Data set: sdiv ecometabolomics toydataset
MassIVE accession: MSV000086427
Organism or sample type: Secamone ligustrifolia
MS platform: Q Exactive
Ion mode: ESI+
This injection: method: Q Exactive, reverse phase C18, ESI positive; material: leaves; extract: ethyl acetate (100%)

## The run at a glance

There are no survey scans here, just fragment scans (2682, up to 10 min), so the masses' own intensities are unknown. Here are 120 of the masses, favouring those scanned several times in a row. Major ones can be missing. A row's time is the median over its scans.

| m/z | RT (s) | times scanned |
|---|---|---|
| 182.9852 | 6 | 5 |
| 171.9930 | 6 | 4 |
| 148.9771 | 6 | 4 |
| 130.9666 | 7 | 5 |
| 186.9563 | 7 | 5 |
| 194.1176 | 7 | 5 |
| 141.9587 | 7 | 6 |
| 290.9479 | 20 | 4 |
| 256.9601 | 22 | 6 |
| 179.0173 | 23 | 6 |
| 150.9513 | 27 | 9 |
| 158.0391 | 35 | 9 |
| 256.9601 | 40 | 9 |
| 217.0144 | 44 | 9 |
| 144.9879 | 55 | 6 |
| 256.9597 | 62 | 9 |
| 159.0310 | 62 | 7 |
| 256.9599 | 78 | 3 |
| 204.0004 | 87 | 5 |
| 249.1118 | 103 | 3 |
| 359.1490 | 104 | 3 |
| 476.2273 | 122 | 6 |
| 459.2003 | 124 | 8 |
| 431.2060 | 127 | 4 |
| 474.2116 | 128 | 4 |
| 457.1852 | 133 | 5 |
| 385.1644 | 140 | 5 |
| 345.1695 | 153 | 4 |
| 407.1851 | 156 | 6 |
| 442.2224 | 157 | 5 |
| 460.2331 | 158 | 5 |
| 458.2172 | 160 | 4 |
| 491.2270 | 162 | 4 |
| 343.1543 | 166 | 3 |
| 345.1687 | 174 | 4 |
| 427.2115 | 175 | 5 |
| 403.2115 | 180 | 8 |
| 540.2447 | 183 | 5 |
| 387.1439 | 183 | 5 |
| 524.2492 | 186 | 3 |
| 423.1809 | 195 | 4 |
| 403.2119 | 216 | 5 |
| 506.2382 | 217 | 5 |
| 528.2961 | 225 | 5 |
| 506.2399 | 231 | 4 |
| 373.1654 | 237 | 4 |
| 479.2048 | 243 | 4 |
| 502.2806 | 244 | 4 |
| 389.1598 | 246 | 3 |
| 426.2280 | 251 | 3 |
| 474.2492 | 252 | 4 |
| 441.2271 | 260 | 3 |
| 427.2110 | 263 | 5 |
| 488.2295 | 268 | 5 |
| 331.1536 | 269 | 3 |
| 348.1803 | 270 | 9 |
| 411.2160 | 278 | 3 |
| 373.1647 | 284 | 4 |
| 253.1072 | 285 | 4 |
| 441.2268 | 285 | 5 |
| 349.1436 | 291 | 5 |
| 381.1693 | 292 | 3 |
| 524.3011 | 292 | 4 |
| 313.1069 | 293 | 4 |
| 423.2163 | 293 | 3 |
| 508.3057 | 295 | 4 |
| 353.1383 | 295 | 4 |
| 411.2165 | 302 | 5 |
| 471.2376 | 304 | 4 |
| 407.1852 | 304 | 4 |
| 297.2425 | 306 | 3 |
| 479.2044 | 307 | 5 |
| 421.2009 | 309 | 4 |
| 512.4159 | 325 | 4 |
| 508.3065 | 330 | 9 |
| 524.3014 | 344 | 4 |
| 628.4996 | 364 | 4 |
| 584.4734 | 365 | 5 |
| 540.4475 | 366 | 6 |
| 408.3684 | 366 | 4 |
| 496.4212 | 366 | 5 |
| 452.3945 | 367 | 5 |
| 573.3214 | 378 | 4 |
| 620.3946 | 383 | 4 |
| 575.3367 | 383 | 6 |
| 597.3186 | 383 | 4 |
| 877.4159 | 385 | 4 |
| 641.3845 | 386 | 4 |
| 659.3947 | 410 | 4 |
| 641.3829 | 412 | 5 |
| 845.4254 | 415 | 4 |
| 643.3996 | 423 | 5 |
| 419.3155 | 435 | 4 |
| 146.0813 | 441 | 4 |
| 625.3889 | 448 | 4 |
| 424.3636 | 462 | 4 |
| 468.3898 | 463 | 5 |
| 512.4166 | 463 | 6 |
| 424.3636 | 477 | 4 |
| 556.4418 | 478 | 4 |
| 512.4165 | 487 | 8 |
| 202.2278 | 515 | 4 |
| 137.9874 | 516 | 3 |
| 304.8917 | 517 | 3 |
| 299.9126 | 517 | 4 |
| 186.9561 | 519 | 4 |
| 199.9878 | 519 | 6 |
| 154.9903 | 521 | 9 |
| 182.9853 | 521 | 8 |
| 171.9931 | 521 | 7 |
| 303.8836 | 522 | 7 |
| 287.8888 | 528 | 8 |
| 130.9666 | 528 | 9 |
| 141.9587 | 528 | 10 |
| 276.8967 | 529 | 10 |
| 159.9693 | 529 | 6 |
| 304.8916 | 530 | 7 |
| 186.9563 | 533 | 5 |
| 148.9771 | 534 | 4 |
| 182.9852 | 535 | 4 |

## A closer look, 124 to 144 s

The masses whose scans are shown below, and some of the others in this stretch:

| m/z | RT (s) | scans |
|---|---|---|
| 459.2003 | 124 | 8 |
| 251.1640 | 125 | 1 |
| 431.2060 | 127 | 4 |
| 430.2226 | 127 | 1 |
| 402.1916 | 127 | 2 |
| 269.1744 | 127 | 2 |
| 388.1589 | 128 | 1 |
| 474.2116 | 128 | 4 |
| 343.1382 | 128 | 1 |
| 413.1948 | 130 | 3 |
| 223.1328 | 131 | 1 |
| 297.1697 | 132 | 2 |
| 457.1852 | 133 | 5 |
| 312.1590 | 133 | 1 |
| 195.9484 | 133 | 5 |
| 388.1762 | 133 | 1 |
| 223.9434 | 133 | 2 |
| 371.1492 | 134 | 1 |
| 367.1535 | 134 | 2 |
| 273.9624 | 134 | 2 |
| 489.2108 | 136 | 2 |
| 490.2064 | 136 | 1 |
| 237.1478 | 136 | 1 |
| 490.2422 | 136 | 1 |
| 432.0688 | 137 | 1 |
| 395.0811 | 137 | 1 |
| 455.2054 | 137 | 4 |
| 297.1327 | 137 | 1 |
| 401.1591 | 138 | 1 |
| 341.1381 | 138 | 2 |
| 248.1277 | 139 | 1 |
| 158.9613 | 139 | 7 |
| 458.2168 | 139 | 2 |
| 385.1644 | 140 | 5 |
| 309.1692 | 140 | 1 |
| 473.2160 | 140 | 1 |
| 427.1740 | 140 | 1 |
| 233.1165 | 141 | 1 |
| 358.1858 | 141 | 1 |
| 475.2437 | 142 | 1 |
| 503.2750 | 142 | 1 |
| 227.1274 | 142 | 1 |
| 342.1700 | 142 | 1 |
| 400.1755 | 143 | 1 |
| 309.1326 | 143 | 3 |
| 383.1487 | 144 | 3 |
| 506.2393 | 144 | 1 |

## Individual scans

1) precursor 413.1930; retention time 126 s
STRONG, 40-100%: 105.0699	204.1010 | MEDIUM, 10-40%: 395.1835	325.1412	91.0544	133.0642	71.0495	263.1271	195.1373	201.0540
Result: Precursor loses H2O to 395.1835. Fragments with one fitting formula: 105.0699 C8H9+, 91.0544 C7H7+, 71.0495 C4H7O+. Often a marker: 91.0544 (benzyl or tropylium); isomers are possible.

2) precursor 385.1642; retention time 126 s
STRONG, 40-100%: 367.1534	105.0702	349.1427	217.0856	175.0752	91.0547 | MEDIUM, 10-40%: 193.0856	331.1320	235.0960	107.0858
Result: Ion formula C22H25O6+; adduct and structure open.

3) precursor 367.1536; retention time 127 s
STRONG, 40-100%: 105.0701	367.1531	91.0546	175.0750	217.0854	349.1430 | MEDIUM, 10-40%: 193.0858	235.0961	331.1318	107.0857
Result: Fragments with one fitting formula: 107.0857 C8H11+, 105.0701 C8H9+, 91.0546 C7H7+. Often a marker: 91.0546 (benzyl or tropylium); isomers are possible.

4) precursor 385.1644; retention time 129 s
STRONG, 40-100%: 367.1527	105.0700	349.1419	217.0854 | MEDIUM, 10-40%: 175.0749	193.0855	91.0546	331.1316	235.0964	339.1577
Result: Best ion formula, uncertain: C22H25O6+. Another ion of the same compound would help confirm this.

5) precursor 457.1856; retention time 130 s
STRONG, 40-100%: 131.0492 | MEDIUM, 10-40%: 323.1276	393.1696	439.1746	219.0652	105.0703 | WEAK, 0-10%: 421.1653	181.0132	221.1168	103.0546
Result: Likely formula C25H28O8 ([M+H]+, ion C25H29O8+). Estimated probability 0.86.
Peaks: 421.1653 C25H25O6+ (loss of 2 H2O); 393.1696 C24H25O5+ (loss of CH2O2 + H2O); 219.0652 C12H11O4+; 181.0132 C8H5O5+; 131.0492 C9H7O+; 105.0703 C8H9+; 103.0546 C8H7+

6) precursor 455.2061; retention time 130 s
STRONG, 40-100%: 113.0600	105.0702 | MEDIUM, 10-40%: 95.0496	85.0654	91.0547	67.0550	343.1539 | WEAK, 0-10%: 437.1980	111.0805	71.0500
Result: Best ion formula, uncertain: C26H31O7+. Estimated probability 0.76.
Peaks: 437.1980 C26H29O6+ (loss of H2O); 113.0600 C6H9O2+; 111.0805 C7H11O+; 105.0702 C8H9+; 95.0496 C6H7O+; 91.0547 C7H7+; 85.0654 C5H9O+; 71.0500 C4H7O+; 67.0550 C5H7+

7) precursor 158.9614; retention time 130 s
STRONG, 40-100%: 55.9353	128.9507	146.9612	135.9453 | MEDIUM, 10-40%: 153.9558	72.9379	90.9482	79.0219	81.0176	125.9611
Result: Likely salt cluster ion. Estimated probability 0.80.

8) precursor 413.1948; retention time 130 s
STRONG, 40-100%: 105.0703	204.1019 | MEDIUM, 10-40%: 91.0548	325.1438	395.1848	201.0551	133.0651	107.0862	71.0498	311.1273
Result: Best ion formula, uncertain: C24H29O6+. Another ion of the same compound would help confirm this. Estimated probability 0.66.
Peaks: 325.1438 C20H21O4+ (loss of C4H8O2); 201.0551 C12H9O3+; 133.0651 C9H9O+; 107.0862 C8H11+; 105.0703 C8H9+; 91.0548 C7H7+; 71.0498 C4H7O+

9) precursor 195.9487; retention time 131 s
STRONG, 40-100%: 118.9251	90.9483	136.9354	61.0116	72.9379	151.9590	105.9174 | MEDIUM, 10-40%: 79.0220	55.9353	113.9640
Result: Likely inorganic or metal-containing ion. Estimated probability 0.80.

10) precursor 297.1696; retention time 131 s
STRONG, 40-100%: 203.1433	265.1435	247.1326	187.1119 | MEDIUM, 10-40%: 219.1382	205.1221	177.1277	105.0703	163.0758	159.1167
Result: Likely formula C16H24O5 ([M+H]+, ion C16H25O5+). Estimated probability 0.72.
Peaks: 265.1435 C15H21O4+ (loss of CH4O); 219.1382 C14H19O2+ (loss of C2H6O3); 205.1221 C13H17O2+ (loss of C3H8O3); 203.1433 C14H19O+ (loss of C2H6O4); 187.1119 C13H15O+; 177.1277 C12H17O+; 163.0758 C10H11O2+; 159.1167 C12H15+; 105.0703 C8H9+

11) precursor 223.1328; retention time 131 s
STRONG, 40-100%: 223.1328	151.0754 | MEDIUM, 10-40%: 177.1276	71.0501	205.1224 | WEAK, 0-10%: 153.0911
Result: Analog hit: 1-[3-hydroxy-2-(2-hydroxypropan-2-yl)-2,3-dihydro-1-benzofuran-5-yl]ethanone | CC(=O)c1ccc2c(c1)C(O)C(C(C)(C)O)O2 | [M+H]+ | delta -13.9793 | +H2 -O. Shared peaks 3, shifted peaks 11. Formula C13H18O3, [M+H]+. Treat the relationship as a lead only.
Peaks: 223.1328 C13H19O3+ (precursor); 205.1224 C13H17O2+ (loss of H2O); 177.1276 C12H17O+ (loss of CH2O2); 151.0754 C9H11O2+ (loss of C4H8O)

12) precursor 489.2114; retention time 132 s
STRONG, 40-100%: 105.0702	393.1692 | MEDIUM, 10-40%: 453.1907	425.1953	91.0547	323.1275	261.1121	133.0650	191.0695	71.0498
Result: Best ion formula, uncertain: C26H33O9+. Estimated probability 0.81.
Peaks: 453.1907 C26H29O7+ (loss of 2 H2O); 261.1121 C15H17O4+; 133.0650 C9H9O+; 105.0702 C8H9+; 91.0547 C7H7+; 71.0498 C4H7O+

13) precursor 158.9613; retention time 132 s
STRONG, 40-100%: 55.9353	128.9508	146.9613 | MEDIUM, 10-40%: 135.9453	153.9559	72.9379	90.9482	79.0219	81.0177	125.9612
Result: Likely salt cluster ion. Estimated probability 0.80.

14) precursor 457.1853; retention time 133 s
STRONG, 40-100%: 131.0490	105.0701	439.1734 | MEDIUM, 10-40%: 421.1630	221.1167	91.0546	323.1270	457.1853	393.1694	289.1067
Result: Likely formula C25H28O8 ([M+H]+, ion C25H29O8+). Estimated probability 0.87.
Peaks: 457.1853 C25H29O8+ (precursor); 131.0490 C9H7O+; 105.0701 C8H9+; 91.0546 C7H7+

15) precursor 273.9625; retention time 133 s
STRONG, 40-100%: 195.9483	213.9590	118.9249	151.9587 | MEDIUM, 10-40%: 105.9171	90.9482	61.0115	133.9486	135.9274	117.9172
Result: Likely inorganic or metal-containing ion. Estimated probability 0.80.

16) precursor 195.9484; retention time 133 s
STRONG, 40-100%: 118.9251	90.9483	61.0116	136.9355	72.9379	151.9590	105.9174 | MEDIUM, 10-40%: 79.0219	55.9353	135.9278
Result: Likely inorganic or metal-containing ion. Estimated probability 0.80.

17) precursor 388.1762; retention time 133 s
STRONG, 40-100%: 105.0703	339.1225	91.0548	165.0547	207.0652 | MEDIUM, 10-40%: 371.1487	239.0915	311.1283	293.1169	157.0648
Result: Best ion formula, uncertain: C21H26NO6+. Estimated probability 0.54.
Peaks: 311.1283 C19H19O4+ (loss of C2H7NO2); 239.0915 C12H15O5+; 207.0652 C11H11O4+; 165.0547 C9H9O3+; 157.0648 C11H9O+; 105.0703 C8H9+; 91.0548 C7H7+

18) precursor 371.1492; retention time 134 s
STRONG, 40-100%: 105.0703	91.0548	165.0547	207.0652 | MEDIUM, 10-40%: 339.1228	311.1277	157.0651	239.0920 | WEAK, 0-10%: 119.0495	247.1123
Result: Best ion formula, uncertain: C21H23O6+. Estimated probability 0.59.
Peaks: 339.1228 C20H19O5+ (loss of CH4O); 247.1123 C18H15O+; 239.0920 C12H15O5+; 207.0652 C11H11O4+; 165.0547 C9H9O3+; 157.0651 C11H9O+; 119.0495 C8H7O+; 105.0703 C8H9+; 91.0548 C7H7+

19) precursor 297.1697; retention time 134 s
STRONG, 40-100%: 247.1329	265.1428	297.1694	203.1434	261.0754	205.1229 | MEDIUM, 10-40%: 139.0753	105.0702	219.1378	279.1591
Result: Likely formula C16H24O5 ([M+H]+, ion C16H25O5+). Estimated probability 0.72.
Peaks: 297.1694 C16H25O5+ (precursor); 279.1591 C16H23O4+ (loss of H2O); 247.1329 C15H19O3+; 205.1229 C13H17O2+ (loss of C3H8O3); 203.1434 C14H19O+ (loss of C2H6O4); 139.0753 C8H11O2+; 105.0702 C8H9+

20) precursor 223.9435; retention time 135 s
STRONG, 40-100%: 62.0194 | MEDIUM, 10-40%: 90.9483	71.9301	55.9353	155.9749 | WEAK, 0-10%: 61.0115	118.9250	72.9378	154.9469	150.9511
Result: Likely inorganic or metal-containing ion. Estimated probability 0.80.

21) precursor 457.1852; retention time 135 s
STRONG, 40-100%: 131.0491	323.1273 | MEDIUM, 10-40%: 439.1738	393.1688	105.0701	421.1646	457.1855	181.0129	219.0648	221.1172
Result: Likely formula C25H28O8 ([M+H]+, ion C25H29O8+). Estimated probability 0.87.
Peaks: 457.1855 C25H29O8+ (precursor); 421.1646 C25H25O6+ (loss of 2 H2O); 221.1172 C13H17O3+; 181.0129 C8H5O5+; 131.0491 C9H7O+; 105.0701 C8H9+

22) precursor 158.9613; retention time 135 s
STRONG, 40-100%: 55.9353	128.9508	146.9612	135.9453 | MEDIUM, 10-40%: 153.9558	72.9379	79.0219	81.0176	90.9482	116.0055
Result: Likely salt cluster ion. Estimated probability 0.80.

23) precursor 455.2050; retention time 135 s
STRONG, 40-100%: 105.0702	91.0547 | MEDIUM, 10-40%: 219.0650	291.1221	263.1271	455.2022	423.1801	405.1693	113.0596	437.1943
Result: Best ion formula, uncertain: C26H31O7+. This scan alone may not settle the call. Estimated probability 0.71.
Peaks: 113.0596 C6H9O2+; 105.0702 C8H9+; 91.0547 C7H7+

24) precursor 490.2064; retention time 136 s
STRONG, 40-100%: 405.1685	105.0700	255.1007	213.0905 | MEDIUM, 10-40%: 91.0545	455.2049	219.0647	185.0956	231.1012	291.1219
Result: Fragments with one fitting formula: 105.0700 C8H9+, 91.0545 C7H7+. Often a marker: 91.0545 (benzyl or tropylium); isomers are possible.

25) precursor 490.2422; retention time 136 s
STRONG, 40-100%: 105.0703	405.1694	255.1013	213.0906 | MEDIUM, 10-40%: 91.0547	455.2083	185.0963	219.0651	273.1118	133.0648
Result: Precursor loses H2O + NH3 to 455.2083. Fragments with one fitting formula: 105.0703 C8H9+, 91.0547 C7H7+. Often a marker: 91.0547 (benzyl or tropylium); isomers are possible.

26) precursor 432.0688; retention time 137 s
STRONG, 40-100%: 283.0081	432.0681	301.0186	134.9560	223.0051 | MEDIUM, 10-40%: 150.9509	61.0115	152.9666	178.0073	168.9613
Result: Tentative formulas, best first: C19H18N3O5S2+, score 0.22.

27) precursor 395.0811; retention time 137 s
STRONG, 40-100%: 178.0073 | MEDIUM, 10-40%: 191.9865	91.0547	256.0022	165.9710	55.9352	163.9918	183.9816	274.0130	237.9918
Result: Fragments with one fitting formula: 91.0547 C7H7+. Often a marker: 91.0547 (benzyl or tropylium); isomers are possible.

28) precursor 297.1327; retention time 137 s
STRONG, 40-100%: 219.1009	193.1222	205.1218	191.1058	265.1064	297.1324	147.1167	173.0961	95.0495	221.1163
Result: Fragments with one fitting formula: 95.0495 C6H7O+.

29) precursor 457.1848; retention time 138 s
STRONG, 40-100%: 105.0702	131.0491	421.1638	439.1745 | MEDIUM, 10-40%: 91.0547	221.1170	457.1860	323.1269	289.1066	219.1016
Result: Likely formula C25H28O8 ([M+H]+, ion C25H29O8+). This scan alone may not settle the call. Estimated probability 0.74.
Peaks: 457.1860 C25H29O8+ (precursor); 219.1016 C13H15O3+; 131.0491 C9H7O+; 105.0702 C8H9+; 91.0547 C7H7+

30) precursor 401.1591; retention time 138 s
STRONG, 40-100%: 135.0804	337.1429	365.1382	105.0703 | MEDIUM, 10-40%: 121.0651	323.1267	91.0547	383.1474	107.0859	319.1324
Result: Likely formula C22H24O7 ([M+H]+, ion C22H25O7+). Estimated probability 0.80.
Peaks: 135.0804 C9H11O+; 121.0651 C8H9O+; 107.0859 C8H11+; 105.0703 C8H9+; 91.0547 C7H7+

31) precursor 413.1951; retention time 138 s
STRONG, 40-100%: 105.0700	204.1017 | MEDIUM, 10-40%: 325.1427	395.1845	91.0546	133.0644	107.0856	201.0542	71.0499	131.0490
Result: Tentative formulas, best first: C23H26N4NaO2+, score 0.19. Fragments with one fitting formula: 107.0856 C8H11+, 105.0700 C8H9+, 91.0546 C7H7+, 71.0499 C4H7O+. Often a marker: 91.0546 (benzyl or tropylium); isomers are possible.

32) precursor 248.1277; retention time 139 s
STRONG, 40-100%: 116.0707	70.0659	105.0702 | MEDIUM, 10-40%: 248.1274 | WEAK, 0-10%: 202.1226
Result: C14H17NO3, [M+H]+, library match (level 2). SMILES O=C(O)C1CCCN1C(=O)CCc1ccccc1 No standard was run, so an isomer is possible.
Peaks: 248.1274 C14H18NO3+ (precursor); 202.1226 C13H16NO+ (loss of CH2O2); 116.0707 C5H10NO2+ (piece *N1CCCC1C(=O)O); 105.0702 C8H9+ (piece *CCc1ccccc1); 70.0659 C4H8N+ pyrrolinium (proline/pyrrolidine immonium)

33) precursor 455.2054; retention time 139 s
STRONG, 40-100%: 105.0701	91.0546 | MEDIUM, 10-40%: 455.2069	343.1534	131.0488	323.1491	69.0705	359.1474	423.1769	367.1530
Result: Best ion formula, uncertain: C26H31O7+. This scan alone may not settle the call. Estimated probability 0.70.
Peaks: 455.2069 C26H31O7+ (precursor); 323.1491 C17H23O6+; 131.0488 C9H7O+; 105.0701 C8H9+; 91.0546 C7H7+; 69.0705 C5H9+

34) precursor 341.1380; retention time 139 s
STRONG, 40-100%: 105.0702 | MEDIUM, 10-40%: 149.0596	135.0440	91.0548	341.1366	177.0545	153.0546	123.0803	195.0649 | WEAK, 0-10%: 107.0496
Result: Ion formula C20H21O5+; adduct and structure open. Estimated probability 0.99.
Peaks: 341.1366 C20H21O5+ (precursor); 177.0545 C10H9O3+; 153.0546 C8H9O3+; 149.0596 C9H9O2+; 135.0440 C8H7O2+; 123.0803 C8H11O+; 107.0496 C7H7O+; 105.0702 C8H9+; 91.0548 C7H7+

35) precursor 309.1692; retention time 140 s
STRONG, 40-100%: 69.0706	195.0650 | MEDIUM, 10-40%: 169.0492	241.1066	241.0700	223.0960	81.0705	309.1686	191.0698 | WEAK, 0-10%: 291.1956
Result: Best ion formula, uncertain: C17H25O5+. Estimated probability 0.57.
Peaks: 309.1686 C17H25O5+ (precursor); 195.0650 C10H11O4+; 81.0705 C6H9+; 69.0706 C5H9+

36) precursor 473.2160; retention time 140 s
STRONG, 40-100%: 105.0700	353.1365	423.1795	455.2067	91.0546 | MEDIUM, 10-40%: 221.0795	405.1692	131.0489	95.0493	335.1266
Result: Precursor loses H2O to 455.2067. Fragments with one fitting formula: 105.0700 C8H9+, 95.0493 C6H7O+, 91.0546 C7H7+. Often a marker: 91.0546 (benzyl or tropylium); isomers are possible.

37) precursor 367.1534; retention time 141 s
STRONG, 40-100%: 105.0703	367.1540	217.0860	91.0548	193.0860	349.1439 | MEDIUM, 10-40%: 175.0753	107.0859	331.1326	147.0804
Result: Ion formula C22H23O5+; adduct and structure open. Estimated probability 0.99.
Peaks: 367.1540 C22H23O5+ (precursor); 349.1439 C22H21O4+ (loss of H2O); 217.0860 C13H13O3+; 193.0860 C11H13O3+; 175.0753 C11H11O2+; 147.0804 C10H11O+; 107.0859 C8H11+; 105.0703 C8H9+; 91.0548 C7H7+

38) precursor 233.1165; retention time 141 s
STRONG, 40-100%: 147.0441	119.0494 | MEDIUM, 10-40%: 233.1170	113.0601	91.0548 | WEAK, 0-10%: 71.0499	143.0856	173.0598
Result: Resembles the [M+H]+ spectrum of 4-hydroxy-6-(4-hydroxyphenyl)hexa-3,5-dien-2-one (CC(=O)C=C(O)C=Cc1ccc(O)cc1, m/z 205.0859); the precursor differs by +C2H4. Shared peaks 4, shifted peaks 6. Formula C14H16O3, [M+H]+. Treat the relationship as a lead only.
Peaks: 233.1170 C14H17O3+ (precursor); 147.0441 C9H7O2+ (loss of C5H10O); 143.0856 C11H11+ (loss of C3H6O3); 119.0494 C8H7O+; 113.0601 C6H9O2+; 91.0548 C7H7+

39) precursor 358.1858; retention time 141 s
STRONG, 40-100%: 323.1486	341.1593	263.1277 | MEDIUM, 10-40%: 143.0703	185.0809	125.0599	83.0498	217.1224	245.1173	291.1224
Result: Best ion formula, uncertain: C17H28NO7+.

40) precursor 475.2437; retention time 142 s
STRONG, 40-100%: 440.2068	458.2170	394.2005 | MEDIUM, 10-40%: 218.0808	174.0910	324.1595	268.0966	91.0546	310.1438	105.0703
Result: Best ion formula, uncertain: C25H35N2O7+. Estimated probability 0.81.
Peaks: 440.2068 C25H30NO6+ (loss of H2O + NH3); 394.2005 C21H30O7+•; 324.1595 C20H22NO3+; 310.1438 C19H20NO3+; 105.0703 C8H9+; 91.0546 C7H7+

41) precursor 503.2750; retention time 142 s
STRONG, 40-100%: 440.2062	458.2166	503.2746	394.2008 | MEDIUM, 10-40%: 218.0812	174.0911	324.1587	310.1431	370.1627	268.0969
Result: No annotation.

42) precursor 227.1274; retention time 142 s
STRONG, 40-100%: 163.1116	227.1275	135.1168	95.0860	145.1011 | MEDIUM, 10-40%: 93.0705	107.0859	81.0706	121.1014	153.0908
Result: Likely formula C12H18O4 ([M+H]+, ion C12H19O4+). Estimated probability 0.91.
Peaks: 227.1275 C12H19O4+ (precursor); 163.1116 C11H15O+ (loss of CH2O2 + H2O); 153.0908 C9H13O2+ (loss of C3H6O2); 145.1011 C11H13+; 135.1168 C10H15+ (loss of C2H4O4); 121.1014 C9H13+; 107.0859 C8H11+; 95.0860 C7H11+; 93.0705 C7H9+; 81.0706 C6H9+

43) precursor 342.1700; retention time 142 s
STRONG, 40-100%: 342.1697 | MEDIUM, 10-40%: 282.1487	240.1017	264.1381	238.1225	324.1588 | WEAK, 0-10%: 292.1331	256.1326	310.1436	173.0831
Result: Ion formula C20H24NO4+; adduct and structure open.

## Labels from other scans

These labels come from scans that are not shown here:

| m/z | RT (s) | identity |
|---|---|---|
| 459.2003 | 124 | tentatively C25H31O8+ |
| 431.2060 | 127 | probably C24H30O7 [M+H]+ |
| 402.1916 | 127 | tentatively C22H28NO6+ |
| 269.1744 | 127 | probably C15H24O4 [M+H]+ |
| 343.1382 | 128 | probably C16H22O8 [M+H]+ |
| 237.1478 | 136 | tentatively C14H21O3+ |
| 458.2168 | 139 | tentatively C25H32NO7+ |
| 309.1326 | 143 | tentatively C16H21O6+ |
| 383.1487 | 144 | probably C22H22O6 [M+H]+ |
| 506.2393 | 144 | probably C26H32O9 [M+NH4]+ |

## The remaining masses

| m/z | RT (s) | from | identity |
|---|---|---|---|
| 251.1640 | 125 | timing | probably [M+H-H2O]+ of the molecule that gives 269.1744 (C15H24O4) |
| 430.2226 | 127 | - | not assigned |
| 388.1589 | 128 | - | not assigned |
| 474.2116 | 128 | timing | probably [M+NH4]+ of the molecule that gives 457.1852 (C25H28O8) |
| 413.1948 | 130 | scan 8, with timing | probably [M+H-H2O]+ of the molecule that gives 431.2060 (C24H30O7) |
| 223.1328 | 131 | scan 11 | probably C13H18O3 [M+H]+ |
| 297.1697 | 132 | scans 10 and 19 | probably C16H24O5 [M+H]+ |
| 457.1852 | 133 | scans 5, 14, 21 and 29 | probably C25H28O8 [M+H]+ |
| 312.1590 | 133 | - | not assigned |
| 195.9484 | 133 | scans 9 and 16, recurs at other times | probably an inorganic or metal-containing ion (perhaps background, or a peak's tail) |
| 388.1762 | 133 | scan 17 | tentatively C21H26NO6+ |
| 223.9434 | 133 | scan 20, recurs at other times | probably an inorganic or metal-containing ion (perhaps background, or a peak's tail) |
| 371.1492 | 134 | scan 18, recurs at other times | tentatively C21H23O6+ (perhaps background, or a peak's tail) |
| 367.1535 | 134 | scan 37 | C22H23O5+ |
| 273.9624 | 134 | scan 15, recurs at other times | probably an inorganic or metal-containing ion (perhaps background, or a peak's tail) |
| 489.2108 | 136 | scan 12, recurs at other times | tentatively C26H33O9+ (perhaps background, or a peak's tail) |
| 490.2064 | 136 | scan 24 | not assigned |
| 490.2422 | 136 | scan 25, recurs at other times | not assigned (perhaps background, or a peak's tail) |
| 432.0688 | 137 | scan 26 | not assigned |
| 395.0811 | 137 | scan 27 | not assigned |
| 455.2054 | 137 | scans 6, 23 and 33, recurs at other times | tentatively C26H31O7+ (perhaps background, or a peak's tail) |
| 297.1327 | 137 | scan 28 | not assigned |
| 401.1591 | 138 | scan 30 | probably C22H24O7 [M+H]+ |
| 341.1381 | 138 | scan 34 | C20H21O5+ |
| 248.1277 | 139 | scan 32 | putatively O=C(O)C1CCCN1C(=O)CCc1ccccc1, C14H17NO3 [M+H]+ |
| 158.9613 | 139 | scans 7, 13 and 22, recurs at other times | probably a salt cluster ion (perhaps background, or a peak's tail) |
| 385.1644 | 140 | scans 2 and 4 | probably C22H25O6+ |
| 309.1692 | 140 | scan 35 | tentatively C17H25O5+ |
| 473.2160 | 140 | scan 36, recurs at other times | not assigned (perhaps background, or a peak's tail) |
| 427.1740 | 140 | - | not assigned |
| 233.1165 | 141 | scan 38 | probably C14H16O3 [M+H]+ |
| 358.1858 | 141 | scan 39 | tentatively C17H28NO7+ |
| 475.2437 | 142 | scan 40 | tentatively C25H35N2O7+ |
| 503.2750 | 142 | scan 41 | not assigned |
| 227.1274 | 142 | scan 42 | probably C12H18O4 [M+H]+ |
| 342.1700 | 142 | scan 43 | probably C20H24NO4+ |
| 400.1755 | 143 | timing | probably [M+NH4]+ of the molecule that gives 383.1487 (C22H22O6) |

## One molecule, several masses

- At 127 s, 2 masses probably come from one molecule, C24H30O7: 431.2060 [M+H]+ and 413.1948 [M+H-H2O]+.
- At 127 s, 2 masses probably come from one molecule, C15H24O4: 269.1744 [M+H]+ and 251.1640 [M+H-H2O]+.
- At 133 s, 2 masses probably come from one molecule, C25H28O8: 457.1852 [M+H]+ and 474.2116 [M+NH4]+.
- At 144 s, 2 masses probably come from one molecule, C22H22O6: 383.1487 [M+H]+ and 400.1755 [M+NH4]+.